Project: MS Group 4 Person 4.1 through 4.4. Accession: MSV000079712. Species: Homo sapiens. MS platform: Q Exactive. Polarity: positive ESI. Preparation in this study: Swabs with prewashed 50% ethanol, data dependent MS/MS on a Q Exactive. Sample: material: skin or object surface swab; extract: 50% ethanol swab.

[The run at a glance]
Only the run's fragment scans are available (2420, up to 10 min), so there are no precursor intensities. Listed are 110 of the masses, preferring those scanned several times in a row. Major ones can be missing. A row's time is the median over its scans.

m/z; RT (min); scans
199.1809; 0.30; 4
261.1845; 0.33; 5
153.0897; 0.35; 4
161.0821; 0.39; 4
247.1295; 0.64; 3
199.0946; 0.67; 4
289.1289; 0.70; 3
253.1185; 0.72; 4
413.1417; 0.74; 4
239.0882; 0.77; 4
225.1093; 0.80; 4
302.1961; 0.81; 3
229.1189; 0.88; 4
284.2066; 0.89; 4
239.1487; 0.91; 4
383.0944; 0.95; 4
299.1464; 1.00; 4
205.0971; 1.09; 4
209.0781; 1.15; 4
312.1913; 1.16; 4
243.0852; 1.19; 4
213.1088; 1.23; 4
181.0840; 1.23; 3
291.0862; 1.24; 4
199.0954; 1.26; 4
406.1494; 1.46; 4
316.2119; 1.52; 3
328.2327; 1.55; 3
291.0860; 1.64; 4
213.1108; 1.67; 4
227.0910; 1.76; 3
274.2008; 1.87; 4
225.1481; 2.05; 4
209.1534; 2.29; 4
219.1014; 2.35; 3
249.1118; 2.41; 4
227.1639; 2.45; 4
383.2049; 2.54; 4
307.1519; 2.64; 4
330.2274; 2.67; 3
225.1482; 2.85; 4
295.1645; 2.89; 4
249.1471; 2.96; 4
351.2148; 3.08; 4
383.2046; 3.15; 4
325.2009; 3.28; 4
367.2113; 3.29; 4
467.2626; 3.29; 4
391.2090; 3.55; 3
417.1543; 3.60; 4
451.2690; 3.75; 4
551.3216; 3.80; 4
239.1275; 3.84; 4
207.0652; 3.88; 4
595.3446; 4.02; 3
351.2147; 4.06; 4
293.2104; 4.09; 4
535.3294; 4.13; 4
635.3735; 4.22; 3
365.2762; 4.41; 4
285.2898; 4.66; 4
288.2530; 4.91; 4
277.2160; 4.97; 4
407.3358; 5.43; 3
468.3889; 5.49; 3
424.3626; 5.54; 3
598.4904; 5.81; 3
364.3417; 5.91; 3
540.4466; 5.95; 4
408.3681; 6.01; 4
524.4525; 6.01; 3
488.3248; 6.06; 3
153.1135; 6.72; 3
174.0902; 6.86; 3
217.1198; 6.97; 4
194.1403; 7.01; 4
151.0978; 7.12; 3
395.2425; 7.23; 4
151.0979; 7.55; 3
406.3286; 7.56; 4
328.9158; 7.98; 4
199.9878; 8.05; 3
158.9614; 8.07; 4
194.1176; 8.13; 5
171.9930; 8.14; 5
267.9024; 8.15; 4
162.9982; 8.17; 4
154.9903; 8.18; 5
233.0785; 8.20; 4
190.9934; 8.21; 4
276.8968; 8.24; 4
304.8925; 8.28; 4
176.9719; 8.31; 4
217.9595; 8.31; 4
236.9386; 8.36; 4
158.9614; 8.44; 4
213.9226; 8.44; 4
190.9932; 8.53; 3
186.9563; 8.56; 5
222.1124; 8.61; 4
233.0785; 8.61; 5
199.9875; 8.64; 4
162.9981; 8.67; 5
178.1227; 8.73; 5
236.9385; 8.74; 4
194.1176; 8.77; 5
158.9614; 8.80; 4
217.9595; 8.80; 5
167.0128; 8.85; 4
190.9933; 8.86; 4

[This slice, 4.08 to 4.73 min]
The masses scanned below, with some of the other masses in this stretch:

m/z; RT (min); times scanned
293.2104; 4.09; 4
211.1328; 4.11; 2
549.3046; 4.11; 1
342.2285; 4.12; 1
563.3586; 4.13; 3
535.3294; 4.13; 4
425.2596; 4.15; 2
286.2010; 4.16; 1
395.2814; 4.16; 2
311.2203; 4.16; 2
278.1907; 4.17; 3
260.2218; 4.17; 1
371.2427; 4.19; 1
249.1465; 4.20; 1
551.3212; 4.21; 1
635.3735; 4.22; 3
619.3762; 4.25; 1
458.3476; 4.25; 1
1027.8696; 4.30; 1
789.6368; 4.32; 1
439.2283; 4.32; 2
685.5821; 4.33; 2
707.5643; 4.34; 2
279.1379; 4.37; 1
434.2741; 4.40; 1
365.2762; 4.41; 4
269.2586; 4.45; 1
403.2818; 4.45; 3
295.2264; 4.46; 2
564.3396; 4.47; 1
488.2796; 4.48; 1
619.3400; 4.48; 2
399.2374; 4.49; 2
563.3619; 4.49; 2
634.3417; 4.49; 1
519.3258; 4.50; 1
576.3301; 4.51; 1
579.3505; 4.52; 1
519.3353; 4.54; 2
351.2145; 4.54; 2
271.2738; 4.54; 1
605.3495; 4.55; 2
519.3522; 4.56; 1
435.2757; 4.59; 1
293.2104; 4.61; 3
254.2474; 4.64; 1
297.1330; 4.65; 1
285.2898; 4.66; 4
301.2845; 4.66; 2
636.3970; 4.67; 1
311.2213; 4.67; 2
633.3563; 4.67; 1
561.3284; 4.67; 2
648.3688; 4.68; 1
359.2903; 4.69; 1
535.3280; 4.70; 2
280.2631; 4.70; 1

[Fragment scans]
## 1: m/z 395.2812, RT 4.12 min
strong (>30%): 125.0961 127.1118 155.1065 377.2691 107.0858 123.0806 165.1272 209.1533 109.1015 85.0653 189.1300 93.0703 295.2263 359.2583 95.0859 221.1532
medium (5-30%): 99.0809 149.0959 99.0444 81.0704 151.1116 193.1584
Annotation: Composition C23H39O5+; not identified further. (p = 0.98).
Annotated peaks: m/z 81.0704 C6H9+ | m/z 85.0653 C5H9O+ | m/z 93.0703 C7H9+ | m/z 95.0859 C7H11+ | m/z 99.0444 C5H7O2+ | m/z 99.0809 C6H11O+ | m/z 107.0858 C8H11+ | m/z 109.1015 C8H13+ | m/z 123.0806 C8H11O+ | m/z 125.0961 C8H13O+ | m/z 127.1118 C8H15O+ | m/z 149.0959 C10H13O+ | m/z 151.1116 C10H15O+ | m/z 155.1065 C9H15O2+ | m/z 165.1272 C11H17O+ | m/z 193.1584 C13H21O+ | m/z 209.1533 C13H21O2+ (loss of C10H18O3) | m/z 221.1532 C14H21O2+ (loss of C9H18O3) | m/z 295.2263 C18H31O3+ (loss of C5H8O2) | m/z 359.2583 C23H35O3+ (loss of 2 H2O) | m/z 377.2691 C23H37O4+ (loss of H2O)

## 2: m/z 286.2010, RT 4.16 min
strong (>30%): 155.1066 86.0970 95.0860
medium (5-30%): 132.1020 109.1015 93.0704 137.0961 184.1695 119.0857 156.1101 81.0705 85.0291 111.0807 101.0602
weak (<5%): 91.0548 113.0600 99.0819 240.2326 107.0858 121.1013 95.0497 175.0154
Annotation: Composition C15H28NO4+; not identified further. (p = 1.00).
Annotated peaks: m/z 81.0705 C6H9+ | m/z 85.0291 C4H5O2+ | m/z 86.0970 C5H12N+ | m/z 91.0548 C7H7+ | m/z 93.0704 C7H9+ (loss of C8H19NO4) | m/z 95.0860 C7H11+ (loss of C8H17NO4) | m/z 101.0602 C5H9O2+ (loss of C10H19NO2) | m/z 109.1015 C8H13+ (loss of C7H15NO4) | m/z 111.0807 C7H11O+ (loss of C8H17NO3) | m/z 113.0600 C6H9O2+ (loss of C9H19NO2) | m/z 119.0857 C9H11+ | m/z 132.1020 C6H14NO2+ (loss of C9H14O2) | m/z 137.0961 C9H13O+ (loss of C6H15NO3) | m/z 155.1066 C9H15O2+ (loss of C6H13NO2) | m/z 184.1695 C11H22NO+ (loss of C4H6O3)

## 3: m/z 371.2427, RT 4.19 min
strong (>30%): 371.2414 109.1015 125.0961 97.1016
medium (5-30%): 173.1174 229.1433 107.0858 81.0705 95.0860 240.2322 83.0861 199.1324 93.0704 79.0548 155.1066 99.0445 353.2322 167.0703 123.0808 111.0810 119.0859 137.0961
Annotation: Tentative composition C20H35O6+. Another ion of the same compound would help confirm this. (p = 0.52).
Annotated peaks: m/z 79.0548 C6H7+ | m/z 81.0705 C6H9+ | m/z 83.0861 C6H11+ | m/z 93.0704 C7H9+ | m/z 95.0860 C7H11+ | m/z 97.1016 C7H13+ | m/z 99.0445 C5H7O2+ | m/z 107.0858 C8H11+ | m/z 109.1015 C8H13+ | m/z 111.0810 C7H11O+ | m/z 119.0859 C9H11+ | m/z 123.0808 C8H11O+ | m/z 125.0961 C8H13O+ | m/z 137.0961 C9H13O+ | m/z 155.1066 C9H15O2+ | m/z 167.0703 C9H11O3+ | m/z 173.1174 C9H17O3+ (loss of C11H18O3) | m/z 199.1324 C11H19O3+ (loss of C9H16O3) | m/z 229.1433 C12H21O4+ (loss of C8H14O2) | m/z 353.2322 C20H33O5+ (loss of H2O) | m/z 371.2414 C20H35O6+ precursor

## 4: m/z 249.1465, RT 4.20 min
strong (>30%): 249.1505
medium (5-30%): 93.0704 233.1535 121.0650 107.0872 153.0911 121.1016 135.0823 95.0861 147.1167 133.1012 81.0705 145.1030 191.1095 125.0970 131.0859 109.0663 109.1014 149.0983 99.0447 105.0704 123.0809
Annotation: Low-mass fragments fit 147.1167 C11H15+, 123.0809 C8H11O+, 121.1016 C9H13+, 109.1014 C8H13+, 99.0447 C5H7O2+, 95.0861 C7H11+, 93.0704 C7H9+, 81.0705 C6H9+. Formula: undetermined. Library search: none.

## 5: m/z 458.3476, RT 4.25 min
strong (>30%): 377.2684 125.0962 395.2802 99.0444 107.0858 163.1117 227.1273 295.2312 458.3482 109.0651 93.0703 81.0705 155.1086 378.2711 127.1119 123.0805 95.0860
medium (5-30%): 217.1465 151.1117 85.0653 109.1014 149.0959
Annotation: Tentative formulas, best first: C25H48NO6+ 0.73. If C25H48NO6+: fragments: 395.2802 C23H39O5+, 377.2684 C23H37O4+, 227.1273 C12H19O4+, 163.1117 C11H15O+, 151.1117 C10H15O+, 149.0959 C10H13O+, 127.1119 C8H15O+, 125.0962 C8H13O+, 123.0805 C8H11O+, 109.1014 C8H13+, 109.0651 C7H9O+, 107.0858 C8H11+, 99.0444 C5H7O2+, 95.0860 C7H11+, 93.0703 C7H9+, 85.0653 C5H9O+, 81.0705 C6H9+. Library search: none.

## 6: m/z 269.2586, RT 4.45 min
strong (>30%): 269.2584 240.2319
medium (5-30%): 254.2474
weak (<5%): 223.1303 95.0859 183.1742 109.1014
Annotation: Tentative composition C16H33N2O+. (p = 0.87).
Annotated peaks: m/z 240.2319 C15H30NO+ (loss of CH3N) | m/z 269.2584 C16H33N2O+ precursor

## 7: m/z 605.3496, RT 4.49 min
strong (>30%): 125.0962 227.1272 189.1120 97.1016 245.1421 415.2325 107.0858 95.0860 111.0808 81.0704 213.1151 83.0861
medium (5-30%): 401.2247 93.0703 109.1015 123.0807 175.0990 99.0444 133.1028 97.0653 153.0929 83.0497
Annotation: C30H53O12+; most likely C30H52O12 as [M+H]+. No structure assigned. (p = 0.80).
Annotated peaks: m/z 81.0704 C6H9+ | m/z 83.0497 C5H7O+ | m/z 83.0861 C6H11+ | m/z 93.0703 C7H9+ | m/z 95.0860 C7H11+ | m/z 97.0653 C6H9O+ | m/z 97.1016 C7H13+ | m/z 99.0444 C5H7O2+ | m/z 107.0858 C8H11+ | m/z 109.1015 C8H13+ | m/z 111.0808 C7H11O+ | m/z 123.0807 C8H11O+ | m/z 125.0962 C8H13O+ | m/z 189.1120 C9H17O4+ | m/z 227.1272 C12H19O4+ | m/z 415.2325 C21H35O8+ (loss of C9H18O4)

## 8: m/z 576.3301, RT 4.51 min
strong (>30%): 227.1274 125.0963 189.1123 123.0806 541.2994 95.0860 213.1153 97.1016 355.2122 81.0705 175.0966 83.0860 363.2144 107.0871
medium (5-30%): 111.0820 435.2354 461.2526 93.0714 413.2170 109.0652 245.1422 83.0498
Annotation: Low-mass fragments fit 125.0963 C8H13O+, 123.0806 C8H11O+, 109.0652 C7H9O+, 97.1016 C7H13+, 95.0860 C7H11+, 83.0860 C6H11+, 83.0498 C5H7O+, 81.0705 C6H9+. Formula: undetermined. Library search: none.

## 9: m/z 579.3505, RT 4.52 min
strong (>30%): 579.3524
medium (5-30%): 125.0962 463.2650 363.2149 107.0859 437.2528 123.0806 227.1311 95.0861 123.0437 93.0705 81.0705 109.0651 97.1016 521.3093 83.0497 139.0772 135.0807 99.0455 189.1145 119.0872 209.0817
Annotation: Low-mass fragments fit 135.0807 C9H11O+, 125.0962 C8H13O+, 123.0806 C8H11O+, 109.0651 C7H9O+, 107.0859 C8H11+, 97.1016 C7H13+, 95.0861 C7H11+, 93.0705 C7H9+, 83.0497 C5H7O+, 81.0705 C6H9+. Formula: undetermined. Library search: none.

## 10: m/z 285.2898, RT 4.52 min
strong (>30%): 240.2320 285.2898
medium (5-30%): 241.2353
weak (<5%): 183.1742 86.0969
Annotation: Likely N-[3-(Dimethylamino)propyl]dodecanamide, CCCCCCCCCCCC(=O)NCCCN(C)C or a close isomer (C17H36N2O, [M+H]+). (p = 0.90).
Annotated peaks: m/z 240.2320 C15H30NO+ (loss of C2H7N) | m/z 285.2898 C17H37N2O+ precursor

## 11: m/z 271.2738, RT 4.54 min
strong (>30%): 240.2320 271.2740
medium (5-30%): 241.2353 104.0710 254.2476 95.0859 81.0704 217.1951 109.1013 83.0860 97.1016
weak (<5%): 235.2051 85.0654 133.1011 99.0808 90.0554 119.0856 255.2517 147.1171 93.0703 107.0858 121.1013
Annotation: C16H35N2O+; most likely C16H34N2O as [M+H]+. No structure assigned. (p = 0.96).
Annotated peaks: m/z 81.0704 C6H9+ | m/z 83.0860 C6H11+ (loss of C10H24N2O) | m/z 85.0654 C5H9O+ (loss of C11H26N2) | m/z 95.0859 C7H11+ | m/z 97.1016 C7H13+ (loss of C9H22N2O) | m/z 109.1013 C8H13+ | m/z 240.2320 C15H30NO+ (loss of CH5N) | m/z 254.2476 C16H32NO+ (loss of NH3) | m/z 271.2740 C16H35N2O+ precursor
Possible structures for C16H34N2O [M+H]+ (probability): N-[3-(methylamino)propyl]dodecanamide, CCCCCCCCCCCC(=O)NCCCNC (25%) | none of these (75%)

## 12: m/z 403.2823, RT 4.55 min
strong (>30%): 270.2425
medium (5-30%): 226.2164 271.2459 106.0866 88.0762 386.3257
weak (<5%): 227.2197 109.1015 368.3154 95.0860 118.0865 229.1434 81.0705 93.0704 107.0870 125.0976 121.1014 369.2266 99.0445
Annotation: Low-mass fragments fit 106.0866 C4H12NO2+, 88.0762 C4H10NO+. Formula: undetermined. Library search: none.

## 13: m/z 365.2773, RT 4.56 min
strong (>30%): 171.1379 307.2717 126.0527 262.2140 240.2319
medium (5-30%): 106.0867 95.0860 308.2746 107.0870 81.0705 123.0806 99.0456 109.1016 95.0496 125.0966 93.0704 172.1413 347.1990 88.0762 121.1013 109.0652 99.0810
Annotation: Low-mass fragments fit 171.1379 C10H19O2+, 125.0966 C8H13O+, 123.0806 C8H11O+, 121.1013 C9H13+, 109.1016 C8H13+, 109.0652 C7H9O+, 106.0867 C4H12NO2+, 99.0810 C6H11O+, 95.0860 C7H11+, 95.0496 C6H7O+, 93.0704 C7H9+, 88.0762 C4H10NO+, 81.0705 C6H9+. Formula: undetermined. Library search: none.

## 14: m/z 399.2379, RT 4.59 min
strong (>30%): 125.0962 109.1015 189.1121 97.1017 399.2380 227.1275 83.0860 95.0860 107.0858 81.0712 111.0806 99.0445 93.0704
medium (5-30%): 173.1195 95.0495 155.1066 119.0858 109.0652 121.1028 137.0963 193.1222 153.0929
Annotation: C21H35O7+; most likely C21H34O7 as [M+H]+. No structure assigned. (p = 0.70).
Annotated peaks: m/z 83.0860 C6H11+ | m/z 93.0704 C7H9+ | m/z 95.0495 C6H7O+ | m/z 95.0860 C7H11+ | m/z 97.1017 C7H13+ | m/z 99.0445 C5H7O2+ | m/z 107.0858 C8H11+ | m/z 109.0652 C7H9O+ | m/z 109.1015 C8H13+ | m/z 111.0806 C7H11O+ | m/z 119.0858 C9H11+ | m/z 125.0962 C8H13O+ | m/z 137.0963 C9H13O+ | m/z 155.1066 C9H15O2+ | m/z 189.1121 C9H17O4+ | m/z 193.1222 C12H17O2+ | m/z 227.1275 C12H19O4+ (loss of C9H16O3) | m/z 399.2380 C21H35O7+ precursor

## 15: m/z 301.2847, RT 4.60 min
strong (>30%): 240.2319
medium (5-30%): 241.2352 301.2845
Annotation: Likely lauramidopropyl dimethylamine oxide, CCCCCCCCCCCC(=O)NCCC[N+](C)(C)[O-] or a close isomer (C17H36N2O2, [M+H]+). (p = 0.76).
Annotated peaks: m/z 240.2319 C15H30NO+ (loss of C2H7NO) | m/z 301.2845 C17H37N2O2+ precursor

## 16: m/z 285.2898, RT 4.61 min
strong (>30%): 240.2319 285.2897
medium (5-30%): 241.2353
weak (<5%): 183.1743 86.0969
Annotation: Likely N-[3-(Dimethylamino)propyl]dodecanamide, CCCCCCCCCCCC(=O)NCCCN(C)C or a close isomer (C17H36N2O, [M+H]+). (p = 0.90). Class: Fatty Acyls.
Annotated peaks: m/z 240.2319 C15H30NO+ (loss of C2H7N) | m/z 285.2897 C17H37N2O+ precursor

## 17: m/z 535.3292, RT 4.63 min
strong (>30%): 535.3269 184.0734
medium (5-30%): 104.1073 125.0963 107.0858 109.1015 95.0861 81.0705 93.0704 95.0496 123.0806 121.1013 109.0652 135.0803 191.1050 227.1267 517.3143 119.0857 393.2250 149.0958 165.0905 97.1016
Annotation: Low-mass fragments fit 149.0958 C10H13O+, 135.0803 C9H11O+, 125.0963 C8H13O+, 123.0806 C8H11O+, 121.1013 C9H13+, 119.0857 C9H11+, 109.1015 C8H13+, 109.0652 C7H9O+, 107.0858 C8H11+, 104.1073 C5H14NO+, 97.1016 C7H13+, 95.0861 C7H11+, 95.0496 C6H7O+, 93.0704 C7H9+, 81.0705 C6H9+. Often a marker: 104.1073 (choline); isomers are possible. Formula: undetermined. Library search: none.

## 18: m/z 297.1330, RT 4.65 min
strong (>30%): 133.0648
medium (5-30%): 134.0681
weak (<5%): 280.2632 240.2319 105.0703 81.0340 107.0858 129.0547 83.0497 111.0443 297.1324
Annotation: C15H21O6+; most likely C15H20O6 as [M+H]+. No structure assigned. (p = 0.92).
Annotated peaks: m/z 133.0648 C9H9O+ (loss of C6H12O5) | m/z 297.1324 C15H21O6+ precursor

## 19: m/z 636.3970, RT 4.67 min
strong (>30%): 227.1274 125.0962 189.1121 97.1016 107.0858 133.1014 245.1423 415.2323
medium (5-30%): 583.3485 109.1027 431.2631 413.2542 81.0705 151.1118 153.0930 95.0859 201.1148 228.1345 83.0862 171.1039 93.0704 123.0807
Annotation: Composition C31H58NO12+; not identified further. (p = 0.90).
Annotated peaks: m/z 81.0705 C6H9+ | m/z 83.0862 C6H11+ | m/z 93.0704 C7H9+ | m/z 95.0859 C7H11+ | m/z 97.1016 C7H13+ | m/z 107.0858 C8H11+ | m/z 123.0807 C8H11O+ | m/z 125.0962 C8H13O+ | m/z 133.1014 C10H13+ | m/z 151.1118 C10H15O+ | m/z 171.1039 C12H13N+• | m/z 189.1121 C9H17O4+ | m/z 201.1148 C13H15NO+• | m/z 227.1274 C12H19O4+ | m/z 413.2542 C22H37O7+ | m/z 415.2323 C21H35O8+ | m/z 431.2631 C22H39O8+ | m/z 583.3485 C31H51O10+ (loss of 2 H2O + NH3)

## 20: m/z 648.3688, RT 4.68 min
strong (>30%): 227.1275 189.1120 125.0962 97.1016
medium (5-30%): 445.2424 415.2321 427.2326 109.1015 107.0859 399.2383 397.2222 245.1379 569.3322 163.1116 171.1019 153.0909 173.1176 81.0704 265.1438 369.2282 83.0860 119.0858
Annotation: Low-mass fragments fit 173.1176 C9H17O3+, 171.1019 C9H15O3+, 163.1116 C11H15O+, 125.0962 C8H13O+, 119.0858 C9H11+, 109.1015 C8H13+, 107.0859 C8H11+, 97.1016 C7H13+, 83.0860 C6H11+, 81.0704 C6H9+. Formula: undetermined. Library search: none.

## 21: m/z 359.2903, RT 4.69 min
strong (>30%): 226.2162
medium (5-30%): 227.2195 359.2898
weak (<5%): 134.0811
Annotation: Composition C19H39N2O4+; not identified further. (p = 0.94).
Annotated peaks: m/z 226.2162 C14H28NO+ (loss of C5H11NO3) | m/z 359.2898 C19H39N2O4+ precursor
Possible structures for C19H38N2O4 [M+H]+ (probability): CCCCCCCCCCCC(=O)NCCN(CCO)CCC(=O)O (8%) | CCCCCCCCCCCC(=O)NCCN(CCO)C(C)C(=O)O (4%) | none of these (88%)

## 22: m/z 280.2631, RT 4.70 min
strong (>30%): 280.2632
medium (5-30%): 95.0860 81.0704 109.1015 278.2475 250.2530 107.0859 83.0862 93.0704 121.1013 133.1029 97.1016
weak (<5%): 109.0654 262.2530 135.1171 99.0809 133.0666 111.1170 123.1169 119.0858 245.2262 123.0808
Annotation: Composition C18H34NO+; not identified further. (p = 0.92).
Annotated peaks: m/z 81.0704 C6H9+ (loss of C12H25NO) | m/z 83.0862 C6H11+ (loss of C12H23NO) | m/z 93.0704 C7H9+ (loss of C11H25NO) | m/z 95.0860 C7H11+ (loss of C11H23NO) | m/z 97.1016 C7H13+ (loss of C11H21NO) | m/z 99.0809 C6H11O+ (loss of C12H23N) | m/z 107.0859 C8H11+ (loss of C10H23NO) | m/z 109.0654 C7H9O+ (loss of C11H25N) | m/z 109.1015 C8H13+ (loss of C10H21NO) | m/z 111.1170 C8H15+ (loss of C10H19NO) | m/z 119.0858 C9H11+ | m/z 121.1013 C9H13+ (loss of C9H21NO) | m/z 123.0808 C8H11O+ (loss of C10H23N) | m/z 123.1169 C9H15+ (loss of C9H19NO) | m/z 135.1171 C10H15+ (loss of C8H19NO) | m/z 245.2262 C18H29+ (loss of H2O + NH3) | m/z 250.2530 C17H32N+ (loss of CH2O) | m/z 262.2530 C18H32N+ (loss of H2O) | m/z 280.2632 C18H34NO+ precursor

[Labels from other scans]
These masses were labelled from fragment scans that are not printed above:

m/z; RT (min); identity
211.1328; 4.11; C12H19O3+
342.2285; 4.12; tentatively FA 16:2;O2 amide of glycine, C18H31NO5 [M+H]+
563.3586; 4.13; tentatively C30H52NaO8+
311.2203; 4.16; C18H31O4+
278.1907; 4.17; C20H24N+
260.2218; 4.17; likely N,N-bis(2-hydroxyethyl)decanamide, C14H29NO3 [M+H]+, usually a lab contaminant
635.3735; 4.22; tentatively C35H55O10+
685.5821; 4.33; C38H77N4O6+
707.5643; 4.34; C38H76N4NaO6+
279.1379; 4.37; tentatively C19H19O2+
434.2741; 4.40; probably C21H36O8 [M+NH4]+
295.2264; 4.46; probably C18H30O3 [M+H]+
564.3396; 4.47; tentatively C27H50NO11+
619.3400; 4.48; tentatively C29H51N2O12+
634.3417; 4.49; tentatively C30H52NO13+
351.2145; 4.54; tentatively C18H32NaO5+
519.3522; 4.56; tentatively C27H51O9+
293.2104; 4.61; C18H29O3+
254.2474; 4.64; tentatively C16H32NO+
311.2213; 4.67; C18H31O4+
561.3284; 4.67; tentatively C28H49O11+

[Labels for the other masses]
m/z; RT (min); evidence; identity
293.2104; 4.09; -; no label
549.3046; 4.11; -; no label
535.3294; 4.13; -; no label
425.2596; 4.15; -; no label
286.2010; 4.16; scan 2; C15H28NO4+
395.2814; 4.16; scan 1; C23H39O5+
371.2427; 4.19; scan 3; tentatively C20H35O6+
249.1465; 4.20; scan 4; no label
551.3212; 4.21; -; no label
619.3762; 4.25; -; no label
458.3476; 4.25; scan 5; no label
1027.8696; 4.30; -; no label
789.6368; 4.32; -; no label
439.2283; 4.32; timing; probably [M+Na]+ of the molecule that gives 434.2741 (C21H36O8)
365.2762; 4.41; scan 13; no label
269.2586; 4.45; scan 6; tentatively C16H33N2O+
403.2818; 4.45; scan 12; no label
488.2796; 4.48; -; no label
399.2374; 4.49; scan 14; probably C21H34O7 [M+H]+
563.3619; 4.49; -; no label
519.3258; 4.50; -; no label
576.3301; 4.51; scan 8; no label
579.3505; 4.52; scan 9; no label
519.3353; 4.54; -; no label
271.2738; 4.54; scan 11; probably C16H34N2O [M+H]+
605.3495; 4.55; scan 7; probably C30H52O12 [M+H]+
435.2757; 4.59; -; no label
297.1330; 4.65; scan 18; probably C15H20O6 [M+H]+
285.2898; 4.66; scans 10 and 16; likely N-[3-(Dimethylamino)propyl]dodecanamide or an isomer, C17H36N2O [M+H]+, usually a lab contaminant
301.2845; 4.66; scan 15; likely lauramidopropyl dimethylamine oxide or an isomer, C17H36N2O2 [M+H]+, usually a lab contaminant
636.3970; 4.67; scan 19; C31H58NO12+
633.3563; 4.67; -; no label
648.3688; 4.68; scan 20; no label
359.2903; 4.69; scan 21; C19H39N2O4+
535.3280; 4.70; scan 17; no label
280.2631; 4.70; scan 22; C18H34NO+

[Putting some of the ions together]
- At 4.40 min, 2 masses probably come from one molecule, C21H36O8: 434.2741 [M+NH4]+ and 439.2283 [M+Na]+.